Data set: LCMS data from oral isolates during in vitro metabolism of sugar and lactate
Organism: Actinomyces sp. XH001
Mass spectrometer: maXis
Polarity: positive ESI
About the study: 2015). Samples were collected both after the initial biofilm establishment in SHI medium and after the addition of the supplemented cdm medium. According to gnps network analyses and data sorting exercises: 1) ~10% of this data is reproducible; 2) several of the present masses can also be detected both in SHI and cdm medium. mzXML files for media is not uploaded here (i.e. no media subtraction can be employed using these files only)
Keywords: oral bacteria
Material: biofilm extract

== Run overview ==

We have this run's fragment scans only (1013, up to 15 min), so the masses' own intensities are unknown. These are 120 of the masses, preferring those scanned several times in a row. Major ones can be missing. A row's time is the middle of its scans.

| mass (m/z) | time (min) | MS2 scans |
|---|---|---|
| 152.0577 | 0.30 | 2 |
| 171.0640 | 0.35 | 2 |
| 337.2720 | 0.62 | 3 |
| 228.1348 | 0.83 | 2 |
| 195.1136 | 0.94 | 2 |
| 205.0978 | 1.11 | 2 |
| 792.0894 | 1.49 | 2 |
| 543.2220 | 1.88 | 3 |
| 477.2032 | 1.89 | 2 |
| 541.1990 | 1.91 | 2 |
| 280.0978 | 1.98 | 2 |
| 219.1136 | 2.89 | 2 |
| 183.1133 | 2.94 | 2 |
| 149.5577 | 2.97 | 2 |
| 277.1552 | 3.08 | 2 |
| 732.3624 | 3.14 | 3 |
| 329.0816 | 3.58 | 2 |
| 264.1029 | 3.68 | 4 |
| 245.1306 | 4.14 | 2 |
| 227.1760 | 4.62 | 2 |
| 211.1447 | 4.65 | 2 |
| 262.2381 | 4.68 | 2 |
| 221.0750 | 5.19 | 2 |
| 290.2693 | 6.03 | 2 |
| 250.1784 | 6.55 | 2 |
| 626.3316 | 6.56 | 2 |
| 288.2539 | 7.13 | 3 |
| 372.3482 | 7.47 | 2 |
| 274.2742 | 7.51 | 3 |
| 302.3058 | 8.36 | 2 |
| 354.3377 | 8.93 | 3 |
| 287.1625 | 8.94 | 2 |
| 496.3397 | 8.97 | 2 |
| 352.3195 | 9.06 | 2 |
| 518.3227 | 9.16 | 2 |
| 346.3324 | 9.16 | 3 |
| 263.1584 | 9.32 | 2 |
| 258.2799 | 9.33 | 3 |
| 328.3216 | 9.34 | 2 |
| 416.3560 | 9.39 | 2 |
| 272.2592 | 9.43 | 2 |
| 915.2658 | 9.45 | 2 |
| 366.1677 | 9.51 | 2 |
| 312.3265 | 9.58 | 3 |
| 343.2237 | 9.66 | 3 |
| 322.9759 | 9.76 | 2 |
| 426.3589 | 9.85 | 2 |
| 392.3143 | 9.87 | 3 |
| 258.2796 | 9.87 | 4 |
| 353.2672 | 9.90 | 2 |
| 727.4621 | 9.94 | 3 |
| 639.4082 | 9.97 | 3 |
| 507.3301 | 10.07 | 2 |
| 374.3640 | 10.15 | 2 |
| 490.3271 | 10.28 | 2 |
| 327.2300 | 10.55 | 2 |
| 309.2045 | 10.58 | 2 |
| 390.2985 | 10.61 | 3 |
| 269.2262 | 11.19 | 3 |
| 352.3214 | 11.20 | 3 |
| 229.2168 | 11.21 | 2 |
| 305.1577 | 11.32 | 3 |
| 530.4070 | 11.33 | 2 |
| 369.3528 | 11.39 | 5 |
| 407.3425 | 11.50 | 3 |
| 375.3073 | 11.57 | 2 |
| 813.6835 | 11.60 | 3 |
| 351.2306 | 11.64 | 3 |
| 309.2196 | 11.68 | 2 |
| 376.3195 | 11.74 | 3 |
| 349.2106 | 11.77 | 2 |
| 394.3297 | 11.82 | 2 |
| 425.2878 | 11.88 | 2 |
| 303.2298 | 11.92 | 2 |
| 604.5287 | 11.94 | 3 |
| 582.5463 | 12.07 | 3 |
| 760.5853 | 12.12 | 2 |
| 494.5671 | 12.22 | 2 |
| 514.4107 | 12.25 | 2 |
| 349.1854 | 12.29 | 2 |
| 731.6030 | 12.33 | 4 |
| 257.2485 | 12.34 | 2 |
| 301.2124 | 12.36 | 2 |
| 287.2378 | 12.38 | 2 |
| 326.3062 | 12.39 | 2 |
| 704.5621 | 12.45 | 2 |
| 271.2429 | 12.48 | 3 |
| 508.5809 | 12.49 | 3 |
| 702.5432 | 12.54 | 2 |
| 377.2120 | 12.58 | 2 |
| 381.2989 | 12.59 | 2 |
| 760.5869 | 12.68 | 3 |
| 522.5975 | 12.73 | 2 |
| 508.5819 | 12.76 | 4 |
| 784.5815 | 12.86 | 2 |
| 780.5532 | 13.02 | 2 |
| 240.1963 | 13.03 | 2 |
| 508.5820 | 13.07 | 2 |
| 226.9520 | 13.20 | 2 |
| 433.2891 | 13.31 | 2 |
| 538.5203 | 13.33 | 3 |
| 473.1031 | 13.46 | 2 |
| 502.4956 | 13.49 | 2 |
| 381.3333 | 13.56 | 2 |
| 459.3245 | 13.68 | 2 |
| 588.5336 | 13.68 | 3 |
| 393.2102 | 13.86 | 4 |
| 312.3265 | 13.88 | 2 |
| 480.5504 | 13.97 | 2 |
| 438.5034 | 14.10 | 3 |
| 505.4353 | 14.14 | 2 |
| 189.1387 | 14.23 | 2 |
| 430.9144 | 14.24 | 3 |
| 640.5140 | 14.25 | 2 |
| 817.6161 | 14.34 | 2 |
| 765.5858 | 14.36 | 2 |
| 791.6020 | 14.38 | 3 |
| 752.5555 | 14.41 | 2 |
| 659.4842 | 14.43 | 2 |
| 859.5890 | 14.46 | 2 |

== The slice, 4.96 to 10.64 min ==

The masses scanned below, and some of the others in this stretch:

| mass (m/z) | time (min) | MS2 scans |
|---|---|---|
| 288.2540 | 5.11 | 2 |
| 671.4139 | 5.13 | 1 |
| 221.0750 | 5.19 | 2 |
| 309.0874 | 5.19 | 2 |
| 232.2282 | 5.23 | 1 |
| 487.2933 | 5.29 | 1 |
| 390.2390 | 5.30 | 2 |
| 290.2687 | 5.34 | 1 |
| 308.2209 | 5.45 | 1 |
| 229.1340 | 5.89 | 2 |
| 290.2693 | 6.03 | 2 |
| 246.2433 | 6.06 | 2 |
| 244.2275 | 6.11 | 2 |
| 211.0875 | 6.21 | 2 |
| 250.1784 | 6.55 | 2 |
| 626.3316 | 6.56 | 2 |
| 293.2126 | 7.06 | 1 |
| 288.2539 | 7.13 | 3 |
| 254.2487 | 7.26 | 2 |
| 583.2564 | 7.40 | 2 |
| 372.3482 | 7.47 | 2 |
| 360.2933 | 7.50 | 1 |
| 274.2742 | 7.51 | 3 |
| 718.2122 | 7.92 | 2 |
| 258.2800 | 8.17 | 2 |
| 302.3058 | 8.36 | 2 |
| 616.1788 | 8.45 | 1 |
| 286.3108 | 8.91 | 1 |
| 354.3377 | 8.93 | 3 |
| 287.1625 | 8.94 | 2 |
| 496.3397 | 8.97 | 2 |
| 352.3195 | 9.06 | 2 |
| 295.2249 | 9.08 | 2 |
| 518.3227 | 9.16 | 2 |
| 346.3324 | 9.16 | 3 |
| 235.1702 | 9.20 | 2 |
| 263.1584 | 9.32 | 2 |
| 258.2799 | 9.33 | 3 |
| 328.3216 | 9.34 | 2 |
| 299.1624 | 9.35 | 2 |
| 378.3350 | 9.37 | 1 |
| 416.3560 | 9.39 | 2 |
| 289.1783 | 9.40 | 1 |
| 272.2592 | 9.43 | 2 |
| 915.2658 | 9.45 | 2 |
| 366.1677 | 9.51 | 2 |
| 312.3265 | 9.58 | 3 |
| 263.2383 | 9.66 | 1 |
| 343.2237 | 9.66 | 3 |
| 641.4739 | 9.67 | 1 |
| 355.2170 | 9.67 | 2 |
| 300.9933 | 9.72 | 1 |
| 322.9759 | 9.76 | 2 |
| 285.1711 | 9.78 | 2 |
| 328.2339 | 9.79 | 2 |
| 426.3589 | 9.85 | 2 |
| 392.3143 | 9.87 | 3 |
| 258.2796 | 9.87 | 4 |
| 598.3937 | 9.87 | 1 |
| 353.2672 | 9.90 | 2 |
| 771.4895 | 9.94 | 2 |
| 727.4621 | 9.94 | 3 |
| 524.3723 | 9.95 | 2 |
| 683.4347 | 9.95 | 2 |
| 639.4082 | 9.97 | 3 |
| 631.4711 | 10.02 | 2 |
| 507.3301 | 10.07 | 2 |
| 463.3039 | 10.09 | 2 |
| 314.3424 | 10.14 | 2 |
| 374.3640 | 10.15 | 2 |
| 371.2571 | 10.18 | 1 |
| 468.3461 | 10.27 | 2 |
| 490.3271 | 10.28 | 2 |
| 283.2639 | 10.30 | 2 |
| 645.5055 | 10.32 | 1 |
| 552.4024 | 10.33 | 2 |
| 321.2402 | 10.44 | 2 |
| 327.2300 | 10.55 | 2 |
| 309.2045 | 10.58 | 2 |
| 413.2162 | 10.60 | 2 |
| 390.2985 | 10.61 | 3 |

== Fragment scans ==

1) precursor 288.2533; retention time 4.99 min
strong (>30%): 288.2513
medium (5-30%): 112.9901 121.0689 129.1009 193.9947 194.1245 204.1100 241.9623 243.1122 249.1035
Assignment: Tentative composition C16H34NO3+. This scan alone may not settle the call.

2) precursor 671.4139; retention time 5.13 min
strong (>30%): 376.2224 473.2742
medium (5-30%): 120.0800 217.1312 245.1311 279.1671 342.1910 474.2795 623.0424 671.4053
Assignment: Tentative composition C35H55N6O7+.
Structure candidates for C35H54N6O7 [M+H]+, most likely first:
  CC(C)CC(NC(=O)C(Cc1ccccc1)NC(=O)C1CCCN1C(=O)C1CCCN1C(=O)C(NC(=O)C(N)C(C)C)C(C)C)C(=O)O (0.20)
  something else (0.80)
Peaks:
  671.4053 precursor
  245.1311 C19H17+
  120.0800 C8H10N+

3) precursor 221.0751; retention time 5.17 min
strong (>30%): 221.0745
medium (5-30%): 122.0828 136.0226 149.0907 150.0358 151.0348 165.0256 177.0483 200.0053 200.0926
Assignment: Likely 2-(4-Morpholinyl)benzothiazole, c1ccc2sc(N3CCOCC3)nc2c1 (C11H12N2OS, [M+H]+).

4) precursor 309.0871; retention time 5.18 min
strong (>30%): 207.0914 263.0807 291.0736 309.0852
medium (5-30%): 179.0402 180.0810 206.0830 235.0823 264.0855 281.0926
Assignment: Tentative composition C17H13N2O4+.
Structure candidates for C17H12N2O4 [M+H]+, most likely first:
  Flazin, O=C(O)c1cc2c([nH]c3ccccc32)c(-c2ccc(CO)o2)n1 (0.49)
  something else (0.51)
Peaks:
  309.0852 precursor
  291.0736 C17H11N2O3+ (loss of H2O)
  281.0926 C16H13N2O3+ (loss of CO)
  263.0807 C16H11N2O2+ (loss of CH2O2)
  207.0914 C14H11N2+ (loss of C3H2O4)
  180.0810 C13H10N+ (loss of C4H3NO4)

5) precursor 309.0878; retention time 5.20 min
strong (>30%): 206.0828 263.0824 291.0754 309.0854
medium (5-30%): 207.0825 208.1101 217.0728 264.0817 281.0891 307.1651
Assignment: Tentative composition C17H13N2O4+.

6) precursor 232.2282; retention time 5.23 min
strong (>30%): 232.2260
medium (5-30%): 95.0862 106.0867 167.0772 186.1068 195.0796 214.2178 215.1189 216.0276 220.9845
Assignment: Composition C13H30NO2+; not identified further.

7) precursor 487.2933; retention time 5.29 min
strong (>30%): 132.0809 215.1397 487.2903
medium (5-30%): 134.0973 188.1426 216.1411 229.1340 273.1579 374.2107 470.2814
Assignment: Ion C26H39N4O5+, likely [M+H]+ of C26H38N4O5; structure open. This scan alone may not settle the call.
Peaks:
  487.2903 precursor
  229.1340 C14H17N2O+
  215.1397 C10H19N2O3+
  188.1426 C13H18N+
  134.0973 C9H12N+
  132.0809 C9H10N+

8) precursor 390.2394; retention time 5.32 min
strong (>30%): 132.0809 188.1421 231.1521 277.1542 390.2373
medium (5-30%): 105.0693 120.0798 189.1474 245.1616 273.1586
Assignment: Tentative composition C21H32N3O4+. This scan alone may not settle the call.
Peaks:
  390.2373 precursor
  277.1542 C15H21N2O3+ (loss of C6H11NO)
  273.1586 C16H21N2O2+ (loss of C5H11NO2)
  188.1421 C13H18N+
  132.0809 C9H10N+
  120.0798 C8H10N+
  105.0693 C8H9+

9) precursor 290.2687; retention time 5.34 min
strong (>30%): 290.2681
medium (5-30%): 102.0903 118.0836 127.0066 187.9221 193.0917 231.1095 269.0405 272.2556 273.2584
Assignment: Mass differences fit H2O to 272.2556.

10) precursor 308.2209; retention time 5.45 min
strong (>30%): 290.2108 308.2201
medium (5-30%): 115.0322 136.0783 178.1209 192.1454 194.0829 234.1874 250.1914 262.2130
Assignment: Tentative composition C18H30NO3+. This scan alone may not settle the call.

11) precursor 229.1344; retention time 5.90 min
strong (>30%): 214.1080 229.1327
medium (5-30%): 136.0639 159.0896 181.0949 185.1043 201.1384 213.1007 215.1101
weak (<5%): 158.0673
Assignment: Tentative composition C14H17N2O+.
Structure candidates for C14H16N2O [M+H]+, most likely first:
  7-methoxy-1,2,3,4-tetrahydroacridin-9-amine, COc1ccc2nc3c(c(N)c2c1)CCCC3 (0.20)
  something else (0.80)
Peaks:
  229.1327 precursor
  213.1007 C13H13N2O+ (loss of CH4)
  201.1384 C13H17N2+ (loss of CO)
  159.0896 C10H11N2+ (loss of C4H6O)

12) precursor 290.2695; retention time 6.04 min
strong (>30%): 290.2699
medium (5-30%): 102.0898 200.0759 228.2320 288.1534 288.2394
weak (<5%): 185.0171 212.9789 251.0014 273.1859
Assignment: Tentative composition C16H36NO3+.

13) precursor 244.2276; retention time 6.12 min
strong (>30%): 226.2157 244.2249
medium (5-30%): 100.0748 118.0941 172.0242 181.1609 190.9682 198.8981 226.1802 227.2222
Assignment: Ion C14H30NO2+, likely [M+H]+ of C14H29NO2; structure open.
Structure candidates for C14H29NO2 [M+H]+, most likely first:
  CCCCCCC(O)CCCN1CCOCC1 (in silico) (0.08)
  N-[(11R)-11-hydroxydodecyl]acetamide, CC(=O)NCCCCCCCCCCC(C)O (0.04)
  3-dehydrotetradecasphinganine, CCCCCCCCCCCC(=O)C(N)CO (0.04)
  something else (0.84)
Peaks:
  244.2249 precursor
  226.2157 C14H28NO+ (loss of H2O)
  100.0748 C5H10NO+ (loss of C9H20O)

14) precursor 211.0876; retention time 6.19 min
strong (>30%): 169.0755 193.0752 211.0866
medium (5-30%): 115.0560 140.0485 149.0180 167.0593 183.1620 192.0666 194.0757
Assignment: Likely 1-acetyl beta carboline, CC(=O)c1nccc2c1[nH]c1ccccc12 (C13H10N2O, [M+H]+). Class: Harmala alkaloids.
Structure candidates for C13H10N2O [M+H]+, most likely first:
  1-acetyl beta carboline, CC(=O)c1nccc2c1[nH]c1ccccc12 (0.88)
  something else (0.12)
Peaks:
  211.0866 precursor
  193.0752 C13H9N2+ (loss of H2O)
  169.0755 C11H9N2+ (loss of C2H2O)
  167.0593 C11H7N2+ (loss of C2H4O)
  140.0485 C10H6N+ (loss of C3H5NO)

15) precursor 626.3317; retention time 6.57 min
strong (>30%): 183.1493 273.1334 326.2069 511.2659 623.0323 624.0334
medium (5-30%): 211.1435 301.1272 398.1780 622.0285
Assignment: Ion C31H44N7O7+, likely [M+H]+ of C31H43N7O7; structure open.
Peaks:
  211.1435 C11H19N2O2+
  183.1493 C10H19N2O+

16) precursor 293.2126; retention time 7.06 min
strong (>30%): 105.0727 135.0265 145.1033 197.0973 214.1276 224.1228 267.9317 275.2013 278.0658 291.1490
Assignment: Tentative composition C16H30NaO3+. This ion alone may not settle the call. Much of the strong signal is not assigned to this ion.

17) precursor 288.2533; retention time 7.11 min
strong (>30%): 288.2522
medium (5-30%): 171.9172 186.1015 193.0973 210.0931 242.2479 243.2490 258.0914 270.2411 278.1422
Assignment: Tentative composition C16H34NO3+.

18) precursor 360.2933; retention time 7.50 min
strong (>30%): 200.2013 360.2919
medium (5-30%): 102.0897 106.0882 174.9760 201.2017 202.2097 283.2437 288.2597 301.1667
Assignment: Tentative formulas, best first: C23H38NO2+ 0.26.

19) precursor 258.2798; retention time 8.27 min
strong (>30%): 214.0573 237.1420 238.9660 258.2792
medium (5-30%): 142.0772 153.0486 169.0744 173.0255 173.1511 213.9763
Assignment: Tentative composition C16H36NO+. This scan alone may not settle the call. Much of the strong signal is not assigned to this ion.

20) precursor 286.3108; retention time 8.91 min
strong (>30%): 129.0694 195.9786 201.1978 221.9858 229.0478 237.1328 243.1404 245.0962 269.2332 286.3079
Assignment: Tentative composition C18H40NO+. This scan alone may not settle the call. Much of the strong signal is not assigned to this ion.

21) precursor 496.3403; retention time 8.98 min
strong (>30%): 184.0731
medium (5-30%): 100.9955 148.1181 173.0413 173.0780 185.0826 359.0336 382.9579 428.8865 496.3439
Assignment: Composition C24H51NO7P+; not identified further. Class: Glycerophospholipids.

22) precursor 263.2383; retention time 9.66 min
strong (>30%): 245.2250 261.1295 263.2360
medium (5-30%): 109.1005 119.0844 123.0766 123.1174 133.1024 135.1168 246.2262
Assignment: Composition C18H31O+; not identified further.
Peaks:
  263.2360 precursor
  245.2250 C18H29+ (loss of H2O)
  135.1168 C10H15+ (loss of C8H16O)
  133.1024 C10H13+ (loss of C8H18O)
  123.1174 C9H15+ (loss of C9H16O)
  119.0844 C9H11+ (loss of C9H20O)
  109.1005 C8H13+ (loss of C10H18O)

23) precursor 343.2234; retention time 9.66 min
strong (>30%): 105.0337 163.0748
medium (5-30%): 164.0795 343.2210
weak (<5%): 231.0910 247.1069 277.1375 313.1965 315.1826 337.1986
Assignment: Tentatively Grindelic acid, CC1=CCC2C(C)(C)CCCC2(C)C12CCC(C)(CC(=O)O)O2 (C20H32O3, [M+Na]+). This scan alone may not settle the call.
Structure candidates for C20H32O3 [M+Na]+, most likely first:
  Grindelic acid, CC1=CCC2C(C)(C)CCCC2(C)C12CCC(C)(CC(=O)O)O2 (0.56)
  something else (0.44)
Peaks:
  343.2210 precursor
  163.0748 C10H11O2+ (loss of C10H21NaO)
  105.0337 C7H5O+

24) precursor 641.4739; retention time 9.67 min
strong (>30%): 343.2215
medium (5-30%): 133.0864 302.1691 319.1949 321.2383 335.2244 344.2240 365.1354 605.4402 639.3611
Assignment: Appears at about the same time as scan 23, and the two masses fit one molecule, C20H32O3, as [M+Na]+ there and [2M+H]+ here. Without that clue: No annotation.

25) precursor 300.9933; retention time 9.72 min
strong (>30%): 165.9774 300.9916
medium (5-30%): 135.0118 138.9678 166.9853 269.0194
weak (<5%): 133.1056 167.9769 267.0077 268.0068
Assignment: Ion C14H9N2S3+, likely [M+H]+ of C14H8N2S3; structure open.
Peaks:
  300.9916 precursor
  269.0194 C14H9N2S2+ (loss of S)
  165.9774 C7H4NS2+ (loss of C7H5NS)

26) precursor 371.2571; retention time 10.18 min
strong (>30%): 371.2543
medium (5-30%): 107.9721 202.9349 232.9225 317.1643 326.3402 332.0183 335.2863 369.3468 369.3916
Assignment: Tentative composition C22H36NaO3+. This ion alone may not settle the call. Much of the strong signal is not assigned to this ion.

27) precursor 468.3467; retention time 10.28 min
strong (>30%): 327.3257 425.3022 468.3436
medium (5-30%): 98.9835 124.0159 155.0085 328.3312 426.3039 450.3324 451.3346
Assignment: Likely the lipid LPE O-18:0 (C23H50NO6P, [M+H]+). This scan alone may not settle the call.
Peaks:
  468.3436 precursor
  450.3324 C23H49NO5P+ (loss of H2O)
  425.3022 C21H46O6P+ (loss of C2H5N)
  327.3257 C21H43O2+ (loss of C2H8NO4P)
  155.0085 C3H8O5P+
  124.0159 C2H7NO3P+
  98.9835 H4O4P+

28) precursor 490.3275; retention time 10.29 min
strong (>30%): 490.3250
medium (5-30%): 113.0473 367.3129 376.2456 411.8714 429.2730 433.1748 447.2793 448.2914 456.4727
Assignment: Elutes with scan 27, and together they fit one molecule, C23H50NO6P, as [M+H]+ there and [M+Na]+ here. The ion is then C23H50NNaO6P+.

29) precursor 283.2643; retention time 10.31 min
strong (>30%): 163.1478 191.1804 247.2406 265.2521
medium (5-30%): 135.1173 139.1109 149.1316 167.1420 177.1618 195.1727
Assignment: A weak lead: FA 18:1, C18H34O2, [M+H]+.
Peaks:
  265.2521 C18H33O+ (loss of H2O)
  247.2406 C18H31+ (loss of 2 H2O)
  195.1727 C13H23O+ (loss of C5H12O)
  167.1420 C11H19O+ (loss of C7H16O)
  149.1316 C11H17+
  139.1109 C9H15O+ (loss of C9H20O)
  135.1173 C10H15+

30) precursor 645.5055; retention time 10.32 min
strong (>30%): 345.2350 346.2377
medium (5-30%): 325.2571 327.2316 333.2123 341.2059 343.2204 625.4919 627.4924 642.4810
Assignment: Tentative formulas, best first: C35H69N2O8+ 0.25.

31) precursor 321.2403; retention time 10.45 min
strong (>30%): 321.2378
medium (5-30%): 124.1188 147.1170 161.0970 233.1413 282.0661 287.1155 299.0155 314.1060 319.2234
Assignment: Tentative composition C20H33O3+. This scan alone may not settle the call.

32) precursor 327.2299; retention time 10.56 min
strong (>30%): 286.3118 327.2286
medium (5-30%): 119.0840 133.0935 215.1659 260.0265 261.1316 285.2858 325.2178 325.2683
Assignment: Composition C20H32NaO2+; not identified further. This ion alone may not settle the call.

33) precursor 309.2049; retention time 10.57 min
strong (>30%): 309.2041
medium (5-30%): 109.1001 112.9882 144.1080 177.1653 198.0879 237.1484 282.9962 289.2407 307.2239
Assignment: Tentative composition C16H30NaO4+. This scan alone may not settle the call.

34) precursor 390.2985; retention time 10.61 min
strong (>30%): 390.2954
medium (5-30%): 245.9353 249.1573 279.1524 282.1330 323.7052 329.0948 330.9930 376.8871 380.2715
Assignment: Tentative composition C22H41NNaO3+. This ion alone may not settle the call.

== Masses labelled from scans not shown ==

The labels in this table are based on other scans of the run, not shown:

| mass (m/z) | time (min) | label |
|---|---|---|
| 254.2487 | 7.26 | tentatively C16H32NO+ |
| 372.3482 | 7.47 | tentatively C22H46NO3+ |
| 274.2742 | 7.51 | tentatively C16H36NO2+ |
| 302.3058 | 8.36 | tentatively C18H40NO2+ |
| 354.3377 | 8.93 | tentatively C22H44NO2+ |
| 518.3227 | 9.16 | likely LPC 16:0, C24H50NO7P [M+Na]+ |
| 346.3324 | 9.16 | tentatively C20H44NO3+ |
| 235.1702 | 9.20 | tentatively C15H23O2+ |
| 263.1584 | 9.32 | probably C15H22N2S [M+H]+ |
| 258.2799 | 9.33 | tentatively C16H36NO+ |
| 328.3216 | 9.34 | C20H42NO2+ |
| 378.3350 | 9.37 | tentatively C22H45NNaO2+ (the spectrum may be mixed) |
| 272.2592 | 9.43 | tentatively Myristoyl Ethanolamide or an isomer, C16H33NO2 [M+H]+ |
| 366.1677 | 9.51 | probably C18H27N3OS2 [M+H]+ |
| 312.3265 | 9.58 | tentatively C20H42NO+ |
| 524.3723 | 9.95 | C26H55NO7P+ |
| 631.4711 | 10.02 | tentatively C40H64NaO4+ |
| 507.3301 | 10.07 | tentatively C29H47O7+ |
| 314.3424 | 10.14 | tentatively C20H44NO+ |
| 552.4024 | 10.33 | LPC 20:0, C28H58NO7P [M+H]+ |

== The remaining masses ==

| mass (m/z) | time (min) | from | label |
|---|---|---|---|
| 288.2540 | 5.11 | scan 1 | tentatively C16H34NO3+ |
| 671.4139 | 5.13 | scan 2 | tentatively C35H55N6O7+ |
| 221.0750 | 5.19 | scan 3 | likely 2-(4-Morpholinyl)benzothiazole, C11H12N2OS [M+H]+, usually a lab contaminant |
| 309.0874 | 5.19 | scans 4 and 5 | tentatively C17H13N2O4+ |
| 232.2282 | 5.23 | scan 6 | probably C13H30NO2+ |
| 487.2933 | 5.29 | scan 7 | probably C26H38N4O5 [M+H]+ |
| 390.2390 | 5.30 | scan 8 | tentatively C21H32N3O4+ |
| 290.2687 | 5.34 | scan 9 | unlabelled |
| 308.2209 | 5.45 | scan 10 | tentatively C18H30NO3+ |
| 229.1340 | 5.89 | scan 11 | tentatively C14H17N2O+ |
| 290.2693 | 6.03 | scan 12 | tentatively C16H36NO3+ |
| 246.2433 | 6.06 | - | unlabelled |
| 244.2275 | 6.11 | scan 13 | probably C14H29NO2 [M+H]+ |
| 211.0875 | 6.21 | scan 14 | likely 1-acetyl beta carboline, C13H10N2O [M+H]+ |
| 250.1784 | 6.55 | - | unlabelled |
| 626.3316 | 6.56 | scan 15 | probably C31H43N7O7 [M+H]+ |
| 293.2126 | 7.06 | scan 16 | tentatively C16H30NaO3+ (the spectrum may be mixed) |
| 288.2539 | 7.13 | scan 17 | tentatively C16H34NO3+ |
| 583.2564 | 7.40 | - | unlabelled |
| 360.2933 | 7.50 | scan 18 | unlabelled |
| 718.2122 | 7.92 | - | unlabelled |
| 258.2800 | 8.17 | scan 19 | tentatively C16H36NO+ (the spectrum may be mixed) |
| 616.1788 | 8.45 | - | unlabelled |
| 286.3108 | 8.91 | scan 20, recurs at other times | tentatively C18H40NO+ (the spectrum may be mixed) (perhaps background, or a peak's tail) |
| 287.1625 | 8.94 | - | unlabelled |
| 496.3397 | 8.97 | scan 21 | C24H51NO7P+ |
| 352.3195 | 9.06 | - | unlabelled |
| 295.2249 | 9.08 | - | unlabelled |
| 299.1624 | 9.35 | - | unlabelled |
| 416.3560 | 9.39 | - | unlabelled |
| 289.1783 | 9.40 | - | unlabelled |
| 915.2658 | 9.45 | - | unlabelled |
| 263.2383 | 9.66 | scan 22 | C18H31O+ |
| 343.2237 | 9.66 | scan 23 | tentatively Grindelic acid, C20H32O3 [M+Na]+ |
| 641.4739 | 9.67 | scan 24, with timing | probably [2M+H]+ of the molecule that gives 343.2237 (tentatively Grindelic acid) |
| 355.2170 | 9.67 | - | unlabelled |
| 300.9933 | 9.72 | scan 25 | probably C14H8N2S3 [M+H]+ |
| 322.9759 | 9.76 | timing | probably [M+Na]+ of the molecule that gives 300.9933 (C14H8N2S3) |
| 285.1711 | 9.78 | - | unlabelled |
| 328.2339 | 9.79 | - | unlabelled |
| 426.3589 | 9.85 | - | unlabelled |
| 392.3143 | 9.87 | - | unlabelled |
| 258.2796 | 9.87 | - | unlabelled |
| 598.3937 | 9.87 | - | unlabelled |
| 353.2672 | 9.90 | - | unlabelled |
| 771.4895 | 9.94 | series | probably an ethoxylated polymer, in a series 44.026 Da apart in neutral mass |
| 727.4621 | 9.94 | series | probably an ethoxylated polymer, in a series 44.026 Da apart in neutral mass |
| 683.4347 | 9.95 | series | probably an ethoxylated polymer, in a series 44.026 Da apart in neutral mass |
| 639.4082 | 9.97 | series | probably an ethoxylated polymer, in a series 44.026 Da apart in neutral mass |
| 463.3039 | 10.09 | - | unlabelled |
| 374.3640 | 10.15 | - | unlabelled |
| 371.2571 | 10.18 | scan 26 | tentatively C22H36NaO3+ (the spectrum may be mixed) |
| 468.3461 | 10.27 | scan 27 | likely LPE O-18:0, C23H50NO6P [M+H]+ |
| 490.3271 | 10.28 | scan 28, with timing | probably [M+Na]+ of the molecule that gives 468.3461 (likely LPE O-18:0) |
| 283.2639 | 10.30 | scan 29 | tentatively FA 18:1, C18H34O2 [M+H]+ |
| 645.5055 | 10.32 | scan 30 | unlabelled |
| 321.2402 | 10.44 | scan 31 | tentatively C20H33O3+ |
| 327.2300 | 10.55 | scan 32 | probably C20H32NaO2+ |
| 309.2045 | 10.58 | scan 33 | tentatively C16H30NaO4+ |
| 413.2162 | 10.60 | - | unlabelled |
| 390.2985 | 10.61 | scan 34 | tentatively C22H41NNaO3+ |

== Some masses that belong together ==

- At 9.66 min, 2 masses probably come from one molecule, tentatively Grindelic acid (C20H32O3): 343.2237 [M+Na]+ and 641.4739 [2M+H]+.
- At 9.72 min, 2 masses probably come from one molecule, C14H8N2S3: 300.9933 [M+H]+ and 322.9759 [M+Na]+.
- At 10.27 min, 2 masses probably come from one molecule, likely LPE O-18:0 (C23H50NO6P): 468.3461 [M+H]+ and 490.3271 [M+Na]+.